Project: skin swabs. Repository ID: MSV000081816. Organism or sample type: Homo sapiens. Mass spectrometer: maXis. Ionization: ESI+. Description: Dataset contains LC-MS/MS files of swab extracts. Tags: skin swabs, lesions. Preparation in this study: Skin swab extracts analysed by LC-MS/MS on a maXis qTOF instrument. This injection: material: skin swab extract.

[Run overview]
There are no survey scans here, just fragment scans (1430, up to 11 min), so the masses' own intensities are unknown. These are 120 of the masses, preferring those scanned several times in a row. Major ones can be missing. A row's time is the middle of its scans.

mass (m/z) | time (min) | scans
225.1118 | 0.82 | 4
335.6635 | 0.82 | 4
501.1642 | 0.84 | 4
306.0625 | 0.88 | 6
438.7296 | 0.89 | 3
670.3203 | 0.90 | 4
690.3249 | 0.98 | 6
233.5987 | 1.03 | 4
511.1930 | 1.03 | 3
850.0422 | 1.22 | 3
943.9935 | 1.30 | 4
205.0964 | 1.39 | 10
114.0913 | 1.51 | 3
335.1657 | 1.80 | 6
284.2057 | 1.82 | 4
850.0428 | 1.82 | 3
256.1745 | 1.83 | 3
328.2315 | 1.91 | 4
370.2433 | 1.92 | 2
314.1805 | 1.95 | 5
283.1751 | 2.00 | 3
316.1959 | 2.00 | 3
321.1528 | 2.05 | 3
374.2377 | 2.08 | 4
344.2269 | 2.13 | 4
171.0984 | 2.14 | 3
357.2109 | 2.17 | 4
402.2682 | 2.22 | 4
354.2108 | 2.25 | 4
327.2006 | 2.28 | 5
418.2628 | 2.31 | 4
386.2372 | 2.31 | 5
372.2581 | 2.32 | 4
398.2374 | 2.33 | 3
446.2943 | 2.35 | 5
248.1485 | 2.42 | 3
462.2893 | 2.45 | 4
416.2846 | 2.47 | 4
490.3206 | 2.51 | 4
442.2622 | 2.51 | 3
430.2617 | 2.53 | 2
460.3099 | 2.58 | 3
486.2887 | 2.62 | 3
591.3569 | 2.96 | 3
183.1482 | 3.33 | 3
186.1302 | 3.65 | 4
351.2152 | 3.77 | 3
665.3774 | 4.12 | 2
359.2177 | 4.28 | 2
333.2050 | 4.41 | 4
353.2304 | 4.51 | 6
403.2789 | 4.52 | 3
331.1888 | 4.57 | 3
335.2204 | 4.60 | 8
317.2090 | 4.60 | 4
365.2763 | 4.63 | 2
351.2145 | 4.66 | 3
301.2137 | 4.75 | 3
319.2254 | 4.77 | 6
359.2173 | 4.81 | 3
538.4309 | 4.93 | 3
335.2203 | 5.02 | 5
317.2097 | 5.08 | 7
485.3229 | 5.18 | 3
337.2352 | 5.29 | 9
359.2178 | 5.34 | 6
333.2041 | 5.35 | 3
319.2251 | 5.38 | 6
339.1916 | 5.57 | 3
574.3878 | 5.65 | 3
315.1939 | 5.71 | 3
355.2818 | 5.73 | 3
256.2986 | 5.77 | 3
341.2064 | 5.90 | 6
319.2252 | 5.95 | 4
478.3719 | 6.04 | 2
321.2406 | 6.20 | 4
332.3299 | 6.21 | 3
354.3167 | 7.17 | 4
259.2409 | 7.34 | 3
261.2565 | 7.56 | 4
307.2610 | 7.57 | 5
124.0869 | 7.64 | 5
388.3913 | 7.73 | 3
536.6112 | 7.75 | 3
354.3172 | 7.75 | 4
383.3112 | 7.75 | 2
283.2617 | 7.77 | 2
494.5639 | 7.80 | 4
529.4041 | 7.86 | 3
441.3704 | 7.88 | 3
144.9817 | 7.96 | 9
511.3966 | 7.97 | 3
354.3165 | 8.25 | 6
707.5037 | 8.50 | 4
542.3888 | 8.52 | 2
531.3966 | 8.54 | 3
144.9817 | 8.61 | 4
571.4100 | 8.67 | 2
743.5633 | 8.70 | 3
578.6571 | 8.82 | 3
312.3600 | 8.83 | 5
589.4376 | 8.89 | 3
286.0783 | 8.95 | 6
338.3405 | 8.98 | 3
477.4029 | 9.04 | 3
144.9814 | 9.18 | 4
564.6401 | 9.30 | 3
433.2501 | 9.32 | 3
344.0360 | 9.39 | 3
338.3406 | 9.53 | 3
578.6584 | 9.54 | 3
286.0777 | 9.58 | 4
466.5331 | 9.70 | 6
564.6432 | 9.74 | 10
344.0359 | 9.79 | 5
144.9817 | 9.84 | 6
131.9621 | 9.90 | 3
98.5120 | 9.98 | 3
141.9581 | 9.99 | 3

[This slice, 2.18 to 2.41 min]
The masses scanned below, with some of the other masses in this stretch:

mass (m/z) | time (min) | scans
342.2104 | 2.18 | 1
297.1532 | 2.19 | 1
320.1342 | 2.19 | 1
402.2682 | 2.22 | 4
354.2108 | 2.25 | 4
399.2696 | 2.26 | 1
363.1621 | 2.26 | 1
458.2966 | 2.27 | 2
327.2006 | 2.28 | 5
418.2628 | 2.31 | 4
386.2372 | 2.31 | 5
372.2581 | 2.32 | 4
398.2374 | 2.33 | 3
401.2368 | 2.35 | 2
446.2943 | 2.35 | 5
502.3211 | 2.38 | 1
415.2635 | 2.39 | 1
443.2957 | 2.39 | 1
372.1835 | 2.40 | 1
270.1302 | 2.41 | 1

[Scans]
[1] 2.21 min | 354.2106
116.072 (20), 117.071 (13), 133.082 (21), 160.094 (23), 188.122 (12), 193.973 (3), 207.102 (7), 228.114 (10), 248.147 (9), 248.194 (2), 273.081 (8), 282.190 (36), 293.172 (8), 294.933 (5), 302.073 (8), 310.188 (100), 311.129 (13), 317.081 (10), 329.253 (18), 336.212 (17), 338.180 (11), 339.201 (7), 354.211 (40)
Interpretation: Likely formula C15H31NO8 ([M+H]+, ion C15H32NO8+). A better scan would help confirm this. (p = 0.89).
Peak formulas, by exact mass:
- 116.072 C5H10NO2+
- 117.071 C9H9+
- 207.102 C12H15O3+
- 248.147 C11H22NO5+
- 282.190 C12H28NO6+ (loss of C3H4O2)
- 310.188 C13H28NO7+ (loss of C2H4O)
- 338.180 C14H28NO8+ (loss of CH4)
- 354.211 precursor

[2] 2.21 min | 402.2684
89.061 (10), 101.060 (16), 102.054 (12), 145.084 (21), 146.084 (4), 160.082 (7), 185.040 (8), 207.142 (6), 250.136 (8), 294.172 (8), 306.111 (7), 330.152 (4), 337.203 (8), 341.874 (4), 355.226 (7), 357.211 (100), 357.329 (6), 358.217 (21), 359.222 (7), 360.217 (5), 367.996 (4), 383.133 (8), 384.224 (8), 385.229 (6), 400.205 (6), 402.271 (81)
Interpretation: Precursor loses C2H7N to 357.211. By mass alone: 102.054 C4H8NO2+, 89.061 C4H9O2+. Ranked ion formulas (unconfirmed): C21H40NO4S+, score 0.15.

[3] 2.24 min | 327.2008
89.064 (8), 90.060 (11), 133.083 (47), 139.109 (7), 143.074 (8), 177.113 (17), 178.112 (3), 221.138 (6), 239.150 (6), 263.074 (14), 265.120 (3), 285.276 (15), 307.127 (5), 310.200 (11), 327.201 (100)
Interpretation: Composition C14H31O8+; not identified further.

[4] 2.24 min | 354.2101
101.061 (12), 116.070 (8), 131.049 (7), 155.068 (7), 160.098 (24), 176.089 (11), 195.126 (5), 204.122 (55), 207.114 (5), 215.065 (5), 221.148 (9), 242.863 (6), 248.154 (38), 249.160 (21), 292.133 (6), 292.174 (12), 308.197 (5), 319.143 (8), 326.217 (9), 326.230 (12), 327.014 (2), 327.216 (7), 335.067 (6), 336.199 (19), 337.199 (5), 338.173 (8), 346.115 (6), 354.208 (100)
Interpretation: Likely formula C15H31NO8 ([M+H]+, ion C15H32NO8+). A better scan would help confirm this. (p = 0.90).
Peak formulas, by exact mass:
- 101.061 C5H9O2+
- 116.070 C5H10NO2+
- 131.049 C9H7O+
- 155.068 C8H11O3+
- 160.098 C7H14NO3+
- 204.122 C9H18NO4+
- 292.174 C13H26NO6+ (loss of C2H6O2)
- 326.217 C14H32NO7+ (loss of CO)
- 336.199 C15H30NO7+ (loss of H2O)
- 354.208 precursor

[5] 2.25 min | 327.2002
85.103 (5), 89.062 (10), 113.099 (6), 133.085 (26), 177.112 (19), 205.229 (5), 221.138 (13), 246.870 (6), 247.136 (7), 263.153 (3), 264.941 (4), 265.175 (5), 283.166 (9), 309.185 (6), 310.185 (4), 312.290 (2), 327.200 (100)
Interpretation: [M+H]+ of C14H30O8, probably heptaethylene glycol, OCCOCCOCCOCCOCCOCCOCCO.

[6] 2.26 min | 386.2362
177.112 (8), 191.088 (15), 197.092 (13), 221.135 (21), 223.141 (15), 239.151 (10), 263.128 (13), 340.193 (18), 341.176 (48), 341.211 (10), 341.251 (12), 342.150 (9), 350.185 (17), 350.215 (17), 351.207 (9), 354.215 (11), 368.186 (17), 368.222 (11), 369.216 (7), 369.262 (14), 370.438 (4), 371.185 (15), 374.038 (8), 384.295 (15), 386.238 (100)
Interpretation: Tentative composition C20H33N3NaO3+. A better scan would help confirm this.

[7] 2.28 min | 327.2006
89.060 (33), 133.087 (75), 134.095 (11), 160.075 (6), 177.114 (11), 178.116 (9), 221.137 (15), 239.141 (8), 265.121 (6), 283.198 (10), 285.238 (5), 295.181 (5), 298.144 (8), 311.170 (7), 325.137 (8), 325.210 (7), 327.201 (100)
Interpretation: [M+H]+ of C14H30O8, probably heptaethylene glycol, OCCOCCOCCOCCOCCOCCOCCO. (p = 0.84). Likely class: Organooxygen compounds.
Peak formulas, by exact mass:
- 89.060 C4H9O2+ (piece *CCOCCO)
- 133.087 C6H13O3+ (piece *CCOCCOCCO)
- 221.137 C10H21O5+ (piece *CCOCCOCCOCCOCCO)
- 311.170 C13H27O8+ (loss of CH4)
- 327.201 precursor
Structure candidates for C14H30O8 [M+H]+, most likely first:
- 84% heptaethylene glycol, OCCOCCOCCOCCOCCOCCOCCO
- 16% none of these

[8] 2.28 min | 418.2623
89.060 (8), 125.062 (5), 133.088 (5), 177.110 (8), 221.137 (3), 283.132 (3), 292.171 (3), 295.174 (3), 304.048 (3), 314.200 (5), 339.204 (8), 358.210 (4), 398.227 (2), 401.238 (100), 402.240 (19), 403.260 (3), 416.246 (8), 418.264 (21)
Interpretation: Likely formula C17H36O10 ([M+NH4]+, ion C17H40NO10+). (p = 0.82). Likely class: Glycerolipids.
Peak formulas, by exact mass:
- 89.060 C4H9O2+
- 177.110 C8H17O4+
- 339.204 C15H31O8+
- 401.238 C17H37O10+ (loss of NH3)
- 418.264 precursor
Structure candidates for C17H36O10 [M+NH4]+, most likely first:
- 6% OCCOCCOCCOCCOCC(O)COCCOCCOCCO (in silico)
- 5% OCCOCCOCCOCCOCCOCC(O)COCCOCCO (in silico)
- 89% none of these

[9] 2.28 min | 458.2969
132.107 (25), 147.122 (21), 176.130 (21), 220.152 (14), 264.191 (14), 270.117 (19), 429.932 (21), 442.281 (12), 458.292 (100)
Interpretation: Tentative composition C20H44NO10+. A better scan would help confirm this.

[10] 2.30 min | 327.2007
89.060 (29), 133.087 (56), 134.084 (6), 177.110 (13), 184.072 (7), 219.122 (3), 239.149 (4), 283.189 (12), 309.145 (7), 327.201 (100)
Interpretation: [M+H]+ of C14H30O8: heptaethylene glycol, OCCOCCOCCOCCOCCOCCOCCO. (p = 0.91). Likely class: Organooxygen compounds.
Peak formulas, by exact mass:
- 89.060 C4H9O2+ (piece *CCOCCO)
- 133.087 C6H13O3+ (piece *CCOCCOCCO)
- 177.110 C8H17O4+ (piece *CCOCCOCCOCCO)
- 239.149 C10H23O6+ (piece *OCCOCCOCCOCCOCCO)
- 327.201 precursor
Structure candidates for C14H30O8 [M+H]+, most likely first:
- 91% heptaethylene glycol, OCCOCCOCCOCCOCCOCCOCCO
- 9% none of these

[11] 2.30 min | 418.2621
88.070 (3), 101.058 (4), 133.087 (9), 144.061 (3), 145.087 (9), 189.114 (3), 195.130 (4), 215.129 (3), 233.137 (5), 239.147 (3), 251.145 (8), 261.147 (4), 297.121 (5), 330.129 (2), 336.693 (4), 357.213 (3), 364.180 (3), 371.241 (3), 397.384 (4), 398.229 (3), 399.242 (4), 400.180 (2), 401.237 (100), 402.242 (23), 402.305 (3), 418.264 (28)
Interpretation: Likely formula C17H36O10 ([M+NH4]+, ion C17H40NO10+). (p = 0.83). Likely class: Glycerolipids.
Peak formulas, by exact mass:
- 101.058 C5H9O2+
- 133.087 C6H13O3+
- 145.087 C7H13O3+
- 401.237 C17H37O10+ (loss of NH3)
- 418.264 precursor
Structure candidates for C17H36O10 [M+NH4]+, most likely first:
- 6% OCCOCCOCCOCCOCC(O)COCCOCCOCCO (in silico)
- 5% OCCOCCOCCOCCOCCOCC(O)COCCOCCO (in silico)
- 89% none of these

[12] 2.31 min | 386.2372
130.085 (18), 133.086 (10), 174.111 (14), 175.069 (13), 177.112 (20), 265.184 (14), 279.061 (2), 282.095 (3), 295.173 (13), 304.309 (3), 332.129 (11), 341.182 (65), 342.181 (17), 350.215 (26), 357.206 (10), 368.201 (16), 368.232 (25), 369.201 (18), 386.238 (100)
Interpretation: Tentative composition C20H33N3NaO3+. A better scan would help confirm this. (p = 0.64).
Peak formulas, by exact mass:
- 130.085 C6H12NO2+
- 174.111 C8H16NO3+
- 341.182 C18H26N2NaO3+ (loss of C2H7N)
- 342.181 C17H25N3NaO3+ (loss of C3H8)
- 368.232 C20H31N3NaO2+ (loss of H2O)
- 386.238 precursor

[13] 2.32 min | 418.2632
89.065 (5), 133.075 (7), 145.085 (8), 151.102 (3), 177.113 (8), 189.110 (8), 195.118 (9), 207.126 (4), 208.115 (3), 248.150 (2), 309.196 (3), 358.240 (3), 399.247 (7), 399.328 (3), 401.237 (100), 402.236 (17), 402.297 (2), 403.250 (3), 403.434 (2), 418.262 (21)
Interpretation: Likely formula C17H36O10 ([M+NH4]+, ion C17H40NO10+). (p = 0.83). Likely class: Glycerolipids.
Peak formulas, by exact mass:
- 145.085 C7H13O3+
- 177.113 C8H17O4+
- 189.110 C9H17O4+
- 195.118 C15H15+
- 401.237 C17H37O10+ (loss of NH3)
- 402.236 C16H36NO10+ (loss of CH4)
Structure candidates for C17H36O10 [M+NH4]+, most likely first:
- 6% OCCOCCOCCOCCOCC(O)COCCOCCOCCO (in silico)
- 5% OCCOCCOCCOCCOCCOCC(O)COCCOCCO (in silico)
- 89% none of these

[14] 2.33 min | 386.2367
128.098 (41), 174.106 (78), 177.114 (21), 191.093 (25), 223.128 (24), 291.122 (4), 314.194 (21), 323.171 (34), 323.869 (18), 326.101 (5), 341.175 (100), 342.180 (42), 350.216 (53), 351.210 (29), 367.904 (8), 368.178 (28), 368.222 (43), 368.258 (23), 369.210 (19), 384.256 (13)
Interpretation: Tentative composition C20H33N3NaO3+. A better scan would help confirm this.

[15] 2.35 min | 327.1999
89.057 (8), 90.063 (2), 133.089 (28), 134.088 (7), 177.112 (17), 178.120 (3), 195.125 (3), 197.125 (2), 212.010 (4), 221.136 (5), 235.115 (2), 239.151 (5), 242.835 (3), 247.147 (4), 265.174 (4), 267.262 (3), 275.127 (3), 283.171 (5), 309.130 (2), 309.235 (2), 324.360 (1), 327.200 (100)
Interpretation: Composition C14H31O8+; not identified further. A better scan would help confirm this.

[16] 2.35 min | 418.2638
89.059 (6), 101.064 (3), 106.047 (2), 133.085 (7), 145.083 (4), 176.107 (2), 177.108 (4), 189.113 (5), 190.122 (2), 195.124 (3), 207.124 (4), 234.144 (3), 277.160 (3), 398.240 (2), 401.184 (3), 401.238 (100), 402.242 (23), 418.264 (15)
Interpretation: Likely formula C17H36O10 ([M+NH4]+, ion C17H40NO10+). (p = 0.84). Likely class: Glycerolipids.
Peak formulas, by exact mass:
- 89.059 C4H9O2+
- 133.085 C6H13O3+
- 189.113 C9H17O4+
- 401.238 C17H37O10+ (loss of NH3)
- 418.264 precursor
Structure candidates for C17H36O10 [M+NH4]+, most likely first:
- 6% OCCOCCOCCOCCOCC(O)COCCOCCOCCO (in silico)
- 5% OCCOCCOCCOCCOCCOCC(O)COCCOCCO (in silico)
- 89% none of these

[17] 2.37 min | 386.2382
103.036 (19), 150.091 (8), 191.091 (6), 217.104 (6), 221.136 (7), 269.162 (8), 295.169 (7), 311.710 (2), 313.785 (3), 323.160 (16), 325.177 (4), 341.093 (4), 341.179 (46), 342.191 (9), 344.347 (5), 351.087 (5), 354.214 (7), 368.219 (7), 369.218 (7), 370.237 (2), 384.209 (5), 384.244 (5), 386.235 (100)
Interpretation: Precursor loses CH4O to 354.214, C2H7N to 341.179.

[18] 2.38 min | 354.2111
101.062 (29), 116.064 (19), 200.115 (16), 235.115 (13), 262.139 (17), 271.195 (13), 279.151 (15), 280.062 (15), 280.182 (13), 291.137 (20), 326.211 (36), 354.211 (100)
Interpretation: Tentative composition C15H32NO8+. A better scan would help confirm this.

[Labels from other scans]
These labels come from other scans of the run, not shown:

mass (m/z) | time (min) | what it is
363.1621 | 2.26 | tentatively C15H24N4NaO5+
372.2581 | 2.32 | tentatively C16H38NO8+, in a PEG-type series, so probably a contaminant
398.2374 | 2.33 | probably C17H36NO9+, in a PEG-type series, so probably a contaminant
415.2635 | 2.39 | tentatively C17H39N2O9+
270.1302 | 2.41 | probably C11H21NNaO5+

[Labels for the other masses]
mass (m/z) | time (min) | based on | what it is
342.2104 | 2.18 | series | probably a PEG-type polymer or detergent, one of a series with steps of C2H4O
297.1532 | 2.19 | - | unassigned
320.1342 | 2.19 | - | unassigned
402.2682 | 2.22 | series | probably a PEG-type polymer or detergent, one of a series with steps of C2H4O
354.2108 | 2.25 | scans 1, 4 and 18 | probably C15H31NO8 [M+H]+, in a PEG-type series, so probably a contaminant
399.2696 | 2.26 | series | probably a PEG-type polymer or detergent, one of a series with steps of C2H4O
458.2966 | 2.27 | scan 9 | tentatively C20H44NO10+
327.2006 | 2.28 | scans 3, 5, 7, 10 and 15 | likely heptaethylene glycol, C14H30O8 [M+H]+, usually a lab contaminant
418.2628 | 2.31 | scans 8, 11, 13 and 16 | probably C17H36O10 [M+NH4]+, in a PEG-type series, so probably a contaminant
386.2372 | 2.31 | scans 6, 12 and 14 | tentatively C20H33N3NaO3+
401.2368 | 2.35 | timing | probably [M+H]+ of the molecule that gives 418.2628 (C17H36O10), in a PEG-type series, so probably a contaminant
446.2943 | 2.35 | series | probably a PEG-type polymer or detergent, one of a series with steps of C2H4O
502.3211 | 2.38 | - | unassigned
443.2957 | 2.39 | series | probably a PEG-type polymer or detergent, one of a series with steps of C2H4O
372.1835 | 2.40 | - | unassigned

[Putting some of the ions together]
- At 2.31 min, 2 masses probably come from one molecule, C17H36O10, in a PEG-type series, so probably a contaminant: 418.2628 [M+NH4]+ and 401.2368 [M+H]+.